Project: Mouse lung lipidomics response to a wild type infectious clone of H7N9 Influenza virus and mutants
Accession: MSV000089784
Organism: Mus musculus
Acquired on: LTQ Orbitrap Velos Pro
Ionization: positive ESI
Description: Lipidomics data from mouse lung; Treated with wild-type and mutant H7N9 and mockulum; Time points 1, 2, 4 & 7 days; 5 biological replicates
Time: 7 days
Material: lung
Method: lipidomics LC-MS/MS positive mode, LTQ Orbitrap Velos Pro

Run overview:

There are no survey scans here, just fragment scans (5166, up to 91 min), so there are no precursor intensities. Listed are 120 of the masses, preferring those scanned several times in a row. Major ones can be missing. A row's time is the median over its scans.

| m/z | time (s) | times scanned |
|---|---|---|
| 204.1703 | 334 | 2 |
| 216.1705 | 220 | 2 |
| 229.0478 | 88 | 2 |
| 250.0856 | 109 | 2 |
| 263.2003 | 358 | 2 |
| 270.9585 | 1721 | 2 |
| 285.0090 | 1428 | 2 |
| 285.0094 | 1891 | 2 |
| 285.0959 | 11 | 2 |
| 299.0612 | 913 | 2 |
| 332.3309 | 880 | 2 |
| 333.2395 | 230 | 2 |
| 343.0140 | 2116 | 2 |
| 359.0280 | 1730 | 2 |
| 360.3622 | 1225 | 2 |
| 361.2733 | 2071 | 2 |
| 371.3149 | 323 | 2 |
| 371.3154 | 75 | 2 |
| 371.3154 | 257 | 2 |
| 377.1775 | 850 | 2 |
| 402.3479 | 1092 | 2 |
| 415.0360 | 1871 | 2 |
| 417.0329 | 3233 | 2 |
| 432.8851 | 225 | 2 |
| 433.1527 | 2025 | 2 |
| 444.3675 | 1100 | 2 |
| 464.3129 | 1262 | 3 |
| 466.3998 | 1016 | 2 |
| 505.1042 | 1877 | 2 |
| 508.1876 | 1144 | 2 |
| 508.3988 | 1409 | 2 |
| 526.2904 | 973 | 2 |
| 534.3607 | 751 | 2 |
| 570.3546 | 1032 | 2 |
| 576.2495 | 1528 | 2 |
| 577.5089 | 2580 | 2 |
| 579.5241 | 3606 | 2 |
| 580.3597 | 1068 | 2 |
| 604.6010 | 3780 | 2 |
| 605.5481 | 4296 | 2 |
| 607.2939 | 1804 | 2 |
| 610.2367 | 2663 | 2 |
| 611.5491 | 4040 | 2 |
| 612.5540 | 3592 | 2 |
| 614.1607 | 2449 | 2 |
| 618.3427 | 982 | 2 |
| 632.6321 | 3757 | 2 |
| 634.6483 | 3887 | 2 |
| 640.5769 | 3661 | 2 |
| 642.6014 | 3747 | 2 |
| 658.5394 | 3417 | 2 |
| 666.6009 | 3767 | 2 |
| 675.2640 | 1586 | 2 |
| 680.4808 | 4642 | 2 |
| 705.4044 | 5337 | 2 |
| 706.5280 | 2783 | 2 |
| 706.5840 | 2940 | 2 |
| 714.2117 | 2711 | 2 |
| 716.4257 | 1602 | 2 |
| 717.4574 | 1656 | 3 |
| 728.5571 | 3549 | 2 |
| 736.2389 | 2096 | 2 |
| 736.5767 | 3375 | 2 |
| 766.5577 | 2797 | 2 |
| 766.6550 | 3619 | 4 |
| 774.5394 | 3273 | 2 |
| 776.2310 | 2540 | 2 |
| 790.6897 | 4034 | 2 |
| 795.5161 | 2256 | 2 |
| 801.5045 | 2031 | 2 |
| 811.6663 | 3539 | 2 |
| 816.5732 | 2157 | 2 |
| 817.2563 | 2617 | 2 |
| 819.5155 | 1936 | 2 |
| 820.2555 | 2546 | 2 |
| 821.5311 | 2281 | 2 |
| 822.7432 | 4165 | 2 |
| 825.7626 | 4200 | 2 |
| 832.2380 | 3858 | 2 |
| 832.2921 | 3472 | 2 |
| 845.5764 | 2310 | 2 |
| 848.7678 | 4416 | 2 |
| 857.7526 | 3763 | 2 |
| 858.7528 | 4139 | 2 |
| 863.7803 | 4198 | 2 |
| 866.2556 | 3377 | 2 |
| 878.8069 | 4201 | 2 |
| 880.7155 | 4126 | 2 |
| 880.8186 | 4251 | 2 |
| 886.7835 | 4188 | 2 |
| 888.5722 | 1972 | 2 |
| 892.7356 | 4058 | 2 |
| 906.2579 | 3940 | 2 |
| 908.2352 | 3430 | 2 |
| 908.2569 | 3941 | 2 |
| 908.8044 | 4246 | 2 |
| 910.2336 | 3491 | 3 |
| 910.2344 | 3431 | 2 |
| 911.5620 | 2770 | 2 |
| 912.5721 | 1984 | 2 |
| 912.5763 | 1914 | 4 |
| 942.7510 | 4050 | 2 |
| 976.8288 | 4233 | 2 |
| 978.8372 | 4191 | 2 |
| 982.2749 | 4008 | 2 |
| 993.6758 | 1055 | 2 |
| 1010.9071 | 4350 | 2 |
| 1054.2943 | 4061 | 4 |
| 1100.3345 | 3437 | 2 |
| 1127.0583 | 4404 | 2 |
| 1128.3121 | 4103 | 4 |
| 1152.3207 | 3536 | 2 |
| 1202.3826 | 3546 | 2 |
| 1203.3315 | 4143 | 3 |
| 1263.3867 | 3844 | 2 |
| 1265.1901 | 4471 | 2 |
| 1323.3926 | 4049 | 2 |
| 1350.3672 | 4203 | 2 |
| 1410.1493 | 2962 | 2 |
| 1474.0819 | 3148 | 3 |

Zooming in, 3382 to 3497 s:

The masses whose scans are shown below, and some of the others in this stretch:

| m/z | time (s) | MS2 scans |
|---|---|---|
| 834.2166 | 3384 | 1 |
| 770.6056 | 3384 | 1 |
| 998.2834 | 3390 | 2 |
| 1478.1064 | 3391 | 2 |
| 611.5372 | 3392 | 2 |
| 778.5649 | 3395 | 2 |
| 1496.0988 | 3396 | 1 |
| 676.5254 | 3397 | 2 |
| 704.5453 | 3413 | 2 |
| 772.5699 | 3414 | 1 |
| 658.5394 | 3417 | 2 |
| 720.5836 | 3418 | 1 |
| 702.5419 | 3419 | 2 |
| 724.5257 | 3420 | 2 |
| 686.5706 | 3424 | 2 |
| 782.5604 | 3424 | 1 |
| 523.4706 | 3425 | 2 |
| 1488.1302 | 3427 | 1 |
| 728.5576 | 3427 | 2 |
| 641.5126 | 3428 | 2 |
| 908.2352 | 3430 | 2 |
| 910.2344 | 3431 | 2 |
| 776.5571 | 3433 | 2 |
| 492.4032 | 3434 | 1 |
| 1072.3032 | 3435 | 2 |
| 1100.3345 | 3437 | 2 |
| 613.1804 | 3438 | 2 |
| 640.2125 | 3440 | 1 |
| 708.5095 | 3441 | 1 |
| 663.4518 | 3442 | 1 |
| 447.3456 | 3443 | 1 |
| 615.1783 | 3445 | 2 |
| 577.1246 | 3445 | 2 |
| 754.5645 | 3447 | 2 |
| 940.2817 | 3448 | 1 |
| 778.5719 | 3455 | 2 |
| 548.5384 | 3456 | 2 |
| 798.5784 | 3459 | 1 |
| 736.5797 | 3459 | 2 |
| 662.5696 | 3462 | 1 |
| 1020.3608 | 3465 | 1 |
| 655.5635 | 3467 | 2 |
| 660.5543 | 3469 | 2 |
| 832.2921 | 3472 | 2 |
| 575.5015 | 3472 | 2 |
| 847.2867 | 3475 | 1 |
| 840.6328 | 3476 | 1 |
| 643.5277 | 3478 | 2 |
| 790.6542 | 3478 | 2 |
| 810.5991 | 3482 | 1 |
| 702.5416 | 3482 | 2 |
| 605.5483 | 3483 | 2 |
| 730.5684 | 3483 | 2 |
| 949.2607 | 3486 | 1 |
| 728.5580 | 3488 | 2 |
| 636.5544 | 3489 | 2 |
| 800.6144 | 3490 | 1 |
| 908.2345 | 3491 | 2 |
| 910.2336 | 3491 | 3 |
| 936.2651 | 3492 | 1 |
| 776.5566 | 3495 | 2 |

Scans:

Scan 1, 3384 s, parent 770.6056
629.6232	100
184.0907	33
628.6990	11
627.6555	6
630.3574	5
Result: Tentatively the lipid PC O-36:3 (C44H85NO7P, [M]+). (p = 0.57).
Peak assignments:
  m/z 629.6232 C43H81O2+

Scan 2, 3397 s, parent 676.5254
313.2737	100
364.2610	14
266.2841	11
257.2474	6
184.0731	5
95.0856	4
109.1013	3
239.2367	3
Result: Likely formula C37H74NO7P ([M+H]+, ion C37H75NO7P+). (p = 0.98). Likely class: Glycerophospholipids.
Peak assignments:
  m/z 184.0731 C5H15NO4P+
  m/z 257.2474 C16H33O2+
  m/z 266.2841 C18H36N+
  m/z 313.2737 C19H37O3+
  m/z 364.2610 C18H39NO4P+

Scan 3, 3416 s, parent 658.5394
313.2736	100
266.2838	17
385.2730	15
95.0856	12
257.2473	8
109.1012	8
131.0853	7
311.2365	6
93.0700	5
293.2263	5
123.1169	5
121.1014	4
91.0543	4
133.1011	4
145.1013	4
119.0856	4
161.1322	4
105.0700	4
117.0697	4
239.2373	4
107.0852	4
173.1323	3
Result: Ion formula probably C41H72NO5+.
Peak assignments:
  m/z 91.0543 C7H7+
  m/z 93.0700 C7H9+
  m/z 95.0856 C7H11+
  m/z 109.1012 C8H13+
  m/z 121.1014 C9H13+
  m/z 123.1169 C9H15+
  m/z 131.0853 C10H11+
  m/z 133.1011 C10H13+
  m/z 145.1013 C11H13+
  m/z 257.2473 C16H33O2+
  m/z 266.2838 C18H36N+
  m/z 293.2263 C22H29+
  m/z 311.2365 C22H31O+
  m/z 313.2736 C19H37O3+
  m/z 385.2730 C25H37O3+

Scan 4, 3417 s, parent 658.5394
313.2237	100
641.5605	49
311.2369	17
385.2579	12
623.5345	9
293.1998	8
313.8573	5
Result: The ion is C41H72NO5+. (p = 0.98). Likely class: Glycerolipids. A better scan would help confirm this.
Peak assignments:
  m/z 311.2369 C22H31O+

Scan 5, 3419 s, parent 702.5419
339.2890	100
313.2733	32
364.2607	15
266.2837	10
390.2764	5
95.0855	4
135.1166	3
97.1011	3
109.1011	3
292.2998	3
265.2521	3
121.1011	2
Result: The ion is C39H77NO7P+. (p = 0.99). Likely class: Glycerophospholipids.
Peak assignments:
  m/z 95.0855 C7H11+
  m/z 266.2837 C18H36N+
  m/z 313.2733 C19H37O3+
  m/z 339.2890 C21H39O3+
  m/z 364.2607 C18H39NO4P+
  m/z 390.2764 C20H41NO4P+

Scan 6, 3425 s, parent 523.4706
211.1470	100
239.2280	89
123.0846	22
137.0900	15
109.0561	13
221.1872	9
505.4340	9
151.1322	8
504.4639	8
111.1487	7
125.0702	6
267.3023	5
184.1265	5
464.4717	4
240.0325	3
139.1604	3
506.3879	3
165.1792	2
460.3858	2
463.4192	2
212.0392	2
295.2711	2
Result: The ion is C33H63O4+. A better scan would help confirm this.

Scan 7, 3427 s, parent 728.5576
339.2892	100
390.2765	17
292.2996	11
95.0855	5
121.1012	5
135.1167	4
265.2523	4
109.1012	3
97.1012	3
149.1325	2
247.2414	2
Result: Likely formula C41H78NO7P ([M+H]+, ion C41H79NO7P+). (p = 0.93).
Peak assignments:
  m/z 95.0855 C7H11+
  m/z 121.1012 C9H13+
  m/z 135.1167 C10H15+
  m/z 265.2523 C18H33O+
  m/z 292.2996 C20H38N+
  m/z 339.2892 C21H39O3+
  m/z 390.2765 C20H41NO4P+

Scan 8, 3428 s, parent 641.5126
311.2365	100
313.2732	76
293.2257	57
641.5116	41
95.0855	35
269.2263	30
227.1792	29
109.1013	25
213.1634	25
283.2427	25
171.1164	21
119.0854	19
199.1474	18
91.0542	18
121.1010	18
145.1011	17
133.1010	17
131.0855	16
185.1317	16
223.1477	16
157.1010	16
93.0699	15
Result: Ion formula probably C41H69O5+.
Peak assignments:
  m/z 91.0542 C7H7+
  m/z 93.0699 C7H9+
  m/z 95.0855 C7H11+
  m/z 109.1013 C8H13+
  m/z 119.0854 C9H11+
  m/z 121.1010 C9H13+
  m/z 131.0855 C10H11+
  m/z 133.1010 C10H13+
  m/z 145.1011 C11H13+
  m/z 157.1010 C12H13+
  m/z 171.1164 C13H15+
  m/z 185.1317 C14H17+
  m/z 199.1474 C15H19+
  m/z 213.1634 C16H21+
  m/z 223.1477 C17H19+
  m/z 227.1792 C17H23+
  m/z 269.2263 C20H29+
  m/z 283.2427 C21H31+
  m/z 293.2257 C22H29+
  m/z 311.2365 C22H31O+
  m/z 313.2732 C19H37O3+
  m/z 641.5116 C41H69O5+ precursor

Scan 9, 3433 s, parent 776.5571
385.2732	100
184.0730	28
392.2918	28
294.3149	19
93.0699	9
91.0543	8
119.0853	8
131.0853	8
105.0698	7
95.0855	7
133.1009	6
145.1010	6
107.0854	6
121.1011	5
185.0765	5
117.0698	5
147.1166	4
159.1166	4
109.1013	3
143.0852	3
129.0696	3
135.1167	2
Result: The ion is C45H79NO7P+. (p = 1.00). Likely class: Glycerophospholipids.
Peak assignments:
  m/z 91.0543 C7H7+
  m/z 93.0699 C7H9+
  m/z 95.0855 C7H11+
  m/z 105.0698 C8H9+
  m/z 107.0854 C8H11+
  m/z 117.0698 C9H9+
  m/z 119.0853 C9H11+
  m/z 121.1011 C9H13+
  m/z 131.0853 C10H11+
  m/z 133.1009 C10H13+
  m/z 145.1010 C11H13+
  m/z 184.0730 C5H15NO4P+
  m/z 294.3149 C20H40N+
  m/z 385.2732 C25H37O3+
  m/z 392.2918 C20H43NO4P+

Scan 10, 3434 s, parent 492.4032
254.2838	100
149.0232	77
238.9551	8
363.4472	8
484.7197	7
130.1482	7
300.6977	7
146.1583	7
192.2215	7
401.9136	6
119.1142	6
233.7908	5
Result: Ion formula probably C30H54NO4+. (p = 0.76).
Peak assignments:
  m/z 149.0232 C8H5O3+
  m/z 254.2838 C17H36N+

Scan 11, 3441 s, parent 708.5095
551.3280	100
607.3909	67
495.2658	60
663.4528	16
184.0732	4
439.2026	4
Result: Losses from the precursor: C2H7N to 663.4528. Formula candidates: C44H71NO4P+, score 0.10.

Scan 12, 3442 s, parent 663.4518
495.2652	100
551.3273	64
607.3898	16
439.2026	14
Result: [M+H]+ of C42H63O4P, probably Tris(2,4-di-tert-butylphenyl)phosphate, CC(C)(C)c1ccc(OP(=O)(Oc2ccc(C(C)(C)C)cc2C(C)(C)C)Oc2ccc(C(C)(C)C)cc2C(C)(C)C)c(C(C)(C)C)c1. (p = 0.80). Likely class: Organic phosphoric acids and derivatives.
Candidates for C42H63O4P [M+H]+, with the chance of each:
  Tris(2,4-di-tert-butylphenyl)phosphate, CC(C)(C)c1ccc(OP(=O)(Oc2ccc(C(C)(C)C)cc2C(C)(C)C)Oc2ccc(C(C)(C)C)cc2C(C)(C)C)c(C(C)(C)C)c1 0.80
  tris(3,5-ditert-butylphenyl) phosphate, CC(C)(C)c1cc(OP(=O)(Oc2cc(C(C)(C)C)cc(C(C)(C)C)c2)Oc2cc(C(C)(C)C)cc(C(C)(C)C)c2)cc(C(C)(C)C)c1 0.04
  something else 0.16
Peak assignments:
  m/z 439.2026 C26H32O4P+
  m/z 495.2652 C30H40O4P+
  m/z 551.3273 C34H48O4P+
  m/z 607.3898 C38H56O4P+ loss of C4H8

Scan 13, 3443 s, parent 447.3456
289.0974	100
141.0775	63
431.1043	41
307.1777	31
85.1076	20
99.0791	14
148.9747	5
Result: Ion formula probably C28H47O4+. Much of the strong signal is not assigned to this ion.

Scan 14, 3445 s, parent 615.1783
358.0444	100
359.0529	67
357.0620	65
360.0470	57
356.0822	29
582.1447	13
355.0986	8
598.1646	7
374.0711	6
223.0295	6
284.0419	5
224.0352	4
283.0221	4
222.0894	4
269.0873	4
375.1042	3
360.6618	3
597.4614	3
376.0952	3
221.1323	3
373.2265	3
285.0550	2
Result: Formula candidates: C27H32N2NaO13+, score 0.17.

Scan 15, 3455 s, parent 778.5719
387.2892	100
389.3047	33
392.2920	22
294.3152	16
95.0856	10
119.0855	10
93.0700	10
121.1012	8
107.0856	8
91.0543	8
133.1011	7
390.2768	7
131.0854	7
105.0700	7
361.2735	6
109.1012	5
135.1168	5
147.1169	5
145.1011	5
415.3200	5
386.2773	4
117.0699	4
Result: The ion is C45H81NO7P+. (p = 1.00). Likely class: Glycerophospholipids.
Peak assignments:
  m/z 91.0543 C7H7+
  m/z 93.0700 C7H9+
  m/z 95.0856 C7H11+
  m/z 105.0700 C8H9+
  m/z 107.0856 C8H11+
  m/z 109.1012 C8H13+
  m/z 119.0855 C9H11+
  m/z 121.1012 C9H13+
  m/z 131.0854 C10H11+
  m/z 133.1011 C10H13+
  m/z 135.1168 C10H15+
  m/z 145.1011 C11H13+
  m/z 147.1169 C11H15+
  m/z 294.3152 C20H40N+
  m/z 361.2735 C23H37O3+
  m/z 387.2892 C25H39O3+
  m/z 389.3047 C25H41O3+
  m/z 390.2768 C20H41NO4P+
  m/z 392.2920 C20H43NO4P+
  m/z 415.3200 C27H43O3+

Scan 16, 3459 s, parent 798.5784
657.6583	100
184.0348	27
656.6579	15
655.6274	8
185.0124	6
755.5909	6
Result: Ion formula probably C45H83NO8P+. The selected precursor is its M+2 isotope peak.

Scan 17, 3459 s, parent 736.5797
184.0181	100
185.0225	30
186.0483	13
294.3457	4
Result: Ion formula probably C40H83NO8P+. A better scan would help confirm this. Much of the strong signal is not assigned to this ion.

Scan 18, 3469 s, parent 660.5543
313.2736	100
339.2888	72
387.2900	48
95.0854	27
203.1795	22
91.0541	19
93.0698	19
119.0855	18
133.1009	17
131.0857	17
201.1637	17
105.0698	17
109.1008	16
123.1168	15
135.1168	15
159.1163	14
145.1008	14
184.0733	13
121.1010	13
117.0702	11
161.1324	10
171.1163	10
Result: diacylglycerol; DG 38:5; C41H70O5; [M+NH4]+.
Peak assignments:
  m/z 91.0541 C7H7+
  m/z 93.0698 C7H9+
  m/z 95.0854 C7H11+
  m/z 105.0698 C8H9+
  m/z 109.1008 C8H13+
  m/z 117.0702 C9H9+
  m/z 119.0855 C9H11+
  m/z 121.1010 C9H13+
  m/z 123.1168 C9H15+
  m/z 131.0857 C10H11+
  m/z 133.1009 C10H13+
  m/z 135.1168 C10H15+
  m/z 145.1008 C11H13+
  m/z 159.1163 C12H15+
  m/z 161.1324 C12H17+
  m/z 171.1163 C13H15+
  m/z 201.1637 C15H21+
  m/z 203.1795 C15H23+
  m/z 313.2736 C19H37O3+
  m/z 339.2888 C21H39O3+
  m/z 387.2900 C25H39O3+

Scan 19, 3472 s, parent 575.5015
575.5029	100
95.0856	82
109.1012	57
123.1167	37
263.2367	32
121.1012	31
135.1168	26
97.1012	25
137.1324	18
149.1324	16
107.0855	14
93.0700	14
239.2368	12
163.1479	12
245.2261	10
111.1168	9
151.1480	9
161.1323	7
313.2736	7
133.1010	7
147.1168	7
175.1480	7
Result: The ion is C37H67O4+. (p = 0.99). Likely class: Glycerolipids.
Peak assignments:
  m/z 93.0700 C7H9+
  m/z 95.0856 C7H11+
  m/z 97.1012 C7H13+
  m/z 107.0855 C8H11+
  m/z 109.1012 C8H13+
  m/z 111.1168 C8H15+
  m/z 121.1012 C9H13+
  m/z 123.1167 C9H15+
  m/z 133.1010 C10H13+
  m/z 135.1168 C10H15+
  m/z 137.1324 C10H17+
  m/z 147.1168 C11H15+
  m/z 149.1324 C11H17+
  m/z 151.1480 C11H19+
  m/z 161.1323 C12H17+
  m/z 163.1479 C12H19+
  m/z 175.1480 C13H19+
  m/z 239.2368 C16H31O+
  m/z 245.2261 C18H29+
  m/z 263.2367 C18H31O+
  m/z 313.2736 C19H37O3+
  m/z 575.5029 C37H67O4+ precursor

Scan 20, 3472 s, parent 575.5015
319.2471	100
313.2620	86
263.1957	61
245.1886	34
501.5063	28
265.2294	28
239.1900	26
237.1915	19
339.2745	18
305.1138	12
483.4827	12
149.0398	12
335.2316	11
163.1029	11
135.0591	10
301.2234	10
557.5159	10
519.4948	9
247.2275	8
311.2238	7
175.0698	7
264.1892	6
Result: The ion is C37H67O4+. A better scan would help confirm this. Much of the strong signal is not assigned to this ion.

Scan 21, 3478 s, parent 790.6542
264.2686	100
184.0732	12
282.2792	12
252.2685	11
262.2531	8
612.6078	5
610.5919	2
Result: Ion formula probably C48H88NO7+. (p = 0.69).
Peak assignments:
  m/z 252.2685 C17H34N+
  m/z 262.2531 C18H32N+
  m/z 264.2686 C18H34N+
  m/z 282.2792 C18H36NO+
  m/z 612.6078 C42H78NO+

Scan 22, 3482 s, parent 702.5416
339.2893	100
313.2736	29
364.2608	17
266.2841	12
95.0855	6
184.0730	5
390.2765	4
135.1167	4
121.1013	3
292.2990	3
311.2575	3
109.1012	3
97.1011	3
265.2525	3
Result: Likely formula C39H76NO7P ([M+H]+, ion C39H77NO7P+). (p = 0.98). Likely class: Glycerophospholipids.
Peak assignments:
  m/z 95.0855 C7H11+
  m/z 135.1167 C10H15+
  m/z 184.0730 C5H15NO4P+
  m/z 266.2841 C18H36N+
  m/z 313.2736 C19H37O3+
  m/z 339.2893 C21H39O3+
  m/z 364.2608 C18H39NO4P+
  m/z 390.2765 C20H41NO4P+

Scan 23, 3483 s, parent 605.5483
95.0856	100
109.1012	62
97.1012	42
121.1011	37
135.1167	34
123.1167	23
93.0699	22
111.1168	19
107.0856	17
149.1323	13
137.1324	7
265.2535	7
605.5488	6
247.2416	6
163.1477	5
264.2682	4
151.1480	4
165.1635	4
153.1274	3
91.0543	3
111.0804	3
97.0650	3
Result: Likely formula C39H74O5 ([M+H-H2O]+, ion C39H73O4+). (p = 0.94). Likely class: Glycerolipids.
Peak assignments:
  m/z 93.0699 C7H9+
  m/z 95.0856 C7H11+
  m/z 97.1012 C7H13+
  m/z 107.0856 C8H11+
  m/z 109.1012 C8H13+
  m/z 111.1168 C8H15+
  m/z 121.1011 C9H13+
  m/z 123.1167 C9H15+
  m/z 135.1167 C10H15+
  m/z 137.1324 C10H17+
  m/z 149.1323 C11H17+
  m/z 151.1480 C11H19+
  m/z 163.1477 C12H19+
  m/z 247.2416 C18H31+
  m/z 265.2535 C18H33O+
  m/z 605.5488 C39H73O4+ precursor

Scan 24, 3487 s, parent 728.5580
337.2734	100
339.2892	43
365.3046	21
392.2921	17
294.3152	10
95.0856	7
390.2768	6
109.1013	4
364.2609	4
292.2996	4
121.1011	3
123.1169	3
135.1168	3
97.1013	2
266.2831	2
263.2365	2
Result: Likely formula C41H78NO7P ([M+H]+, ion C41H79NO7P+). (p = 0.99). Likely class: Glycerophospholipids.
Peak assignments:
  m/z 95.0856 C7H11+
  m/z 109.1013 C8H13+
  m/z 294.3152 C20H40N+
  m/z 337.2734 C21H37O3+
  m/z 339.2892 C21H39O3+
  m/z 364.2609 C18H39NO4P+
  m/z 365.3046 C23H41O3+
  m/z 390.2768 C20H41NO4P+
  m/z 392.2921 C20H43NO4P+

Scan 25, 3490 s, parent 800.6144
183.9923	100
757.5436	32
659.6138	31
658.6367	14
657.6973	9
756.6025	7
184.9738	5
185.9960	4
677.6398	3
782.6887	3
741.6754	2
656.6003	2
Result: Ion formula probably C45H87NO8P+. (p = 0.67). Likely class: Glycerophospholipids.
Peak assignments:
  m/z 183.9923 C7H5O4P+•
  m/z 658.6367 C40H84NO5+

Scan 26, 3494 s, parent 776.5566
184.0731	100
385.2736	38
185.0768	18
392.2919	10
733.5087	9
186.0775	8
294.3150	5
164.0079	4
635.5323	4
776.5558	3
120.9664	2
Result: The ion is C45H79NO7P+. (p = 0.99). Likely class: Glycerophospholipids.
Peak assignments:
  m/z 184.0731 C5H15NO4P+
  m/z 294.3150 C20H40N+
  m/z 385.2736 C25H37O3+
  m/z 392.2919 C20H43NO4P+
  m/z 776.5558 C45H79NO7P+ precursor

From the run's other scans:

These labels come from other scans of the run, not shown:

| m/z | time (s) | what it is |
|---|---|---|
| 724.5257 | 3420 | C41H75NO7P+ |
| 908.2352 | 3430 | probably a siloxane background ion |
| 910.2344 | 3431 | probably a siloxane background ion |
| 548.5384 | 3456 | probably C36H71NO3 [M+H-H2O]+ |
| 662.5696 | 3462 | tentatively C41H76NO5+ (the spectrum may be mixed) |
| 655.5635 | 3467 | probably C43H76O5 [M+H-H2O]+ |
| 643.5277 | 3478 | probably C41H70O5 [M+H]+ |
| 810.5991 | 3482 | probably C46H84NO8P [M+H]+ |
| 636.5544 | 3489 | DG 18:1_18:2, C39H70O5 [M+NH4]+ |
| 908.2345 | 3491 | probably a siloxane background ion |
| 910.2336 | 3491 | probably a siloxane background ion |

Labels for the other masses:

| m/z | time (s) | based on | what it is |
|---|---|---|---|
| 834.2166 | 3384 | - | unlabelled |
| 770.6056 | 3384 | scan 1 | tentatively PC O-36:3, C44H85NO7P [M]+ |
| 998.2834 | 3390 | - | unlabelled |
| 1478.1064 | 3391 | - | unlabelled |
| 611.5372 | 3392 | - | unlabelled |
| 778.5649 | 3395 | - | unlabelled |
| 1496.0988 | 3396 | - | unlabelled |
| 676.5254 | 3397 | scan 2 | probably C37H74NO7P [M+H]+ |
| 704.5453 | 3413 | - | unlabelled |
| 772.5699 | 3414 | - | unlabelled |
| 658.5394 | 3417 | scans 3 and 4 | tentatively C41H72NO5+ |
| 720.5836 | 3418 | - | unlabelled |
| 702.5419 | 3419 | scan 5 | C39H77NO7P+ |
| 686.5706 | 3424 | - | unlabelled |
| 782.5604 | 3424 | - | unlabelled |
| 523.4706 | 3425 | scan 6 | probably C33H63O4+ |
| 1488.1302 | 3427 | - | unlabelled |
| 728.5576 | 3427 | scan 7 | probably C41H78NO7P [M+H]+ |
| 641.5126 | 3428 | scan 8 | tentatively C41H69O5+ |
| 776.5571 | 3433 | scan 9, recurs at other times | C45H79NO7P+ (perhaps background, or a peak's tail) |
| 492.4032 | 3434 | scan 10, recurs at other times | tentatively C30H54NO4+ (perhaps background, or a peak's tail) |
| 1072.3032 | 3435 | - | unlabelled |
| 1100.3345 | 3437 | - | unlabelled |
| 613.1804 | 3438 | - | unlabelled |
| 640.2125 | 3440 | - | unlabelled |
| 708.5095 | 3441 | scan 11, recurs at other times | unlabelled (perhaps background, or a peak's tail) |
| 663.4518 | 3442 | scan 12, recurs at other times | likely Tris(2,4-di-tert-butylphenyl)phosphate, C42H63O4P [M+H]+, usually a lab contaminant (perhaps background, or a peak's tail) |
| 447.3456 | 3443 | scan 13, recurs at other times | tentatively C28H47O4+ (the spectrum may be mixed) (perhaps background, or a peak's tail) |
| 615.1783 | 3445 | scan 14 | unlabelled |
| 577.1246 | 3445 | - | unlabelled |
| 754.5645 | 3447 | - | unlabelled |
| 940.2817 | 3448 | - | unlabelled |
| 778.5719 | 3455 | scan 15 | C45H81NO7P+ |
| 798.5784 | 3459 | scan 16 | perhaps an isotope peak of C45H83NO8P+ |
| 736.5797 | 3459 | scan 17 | tentatively C40H83NO8P+ (the spectrum may be mixed) |
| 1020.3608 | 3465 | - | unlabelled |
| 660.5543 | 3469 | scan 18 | DG 38:5, C41H70O5 [M+NH4]+ |
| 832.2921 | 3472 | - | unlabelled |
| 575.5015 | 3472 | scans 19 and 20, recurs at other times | C37H67O4+ (perhaps background, or a peak's tail) |
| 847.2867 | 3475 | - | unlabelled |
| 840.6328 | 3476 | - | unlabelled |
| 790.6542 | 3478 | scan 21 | tentatively C48H88NO7+ |
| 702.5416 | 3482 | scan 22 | probably C39H76NO7P [M+H]+ |
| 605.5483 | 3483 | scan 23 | probably C39H74O5 [M+H-H2O]+ |
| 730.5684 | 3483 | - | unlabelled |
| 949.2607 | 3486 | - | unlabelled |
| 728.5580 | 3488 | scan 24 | probably C41H78NO7P [M+H]+ |
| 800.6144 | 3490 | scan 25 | tentatively C45H87NO8P+ |
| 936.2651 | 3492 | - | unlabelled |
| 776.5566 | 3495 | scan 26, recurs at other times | C45H79NO7P+ (perhaps background, or a peak's tail) |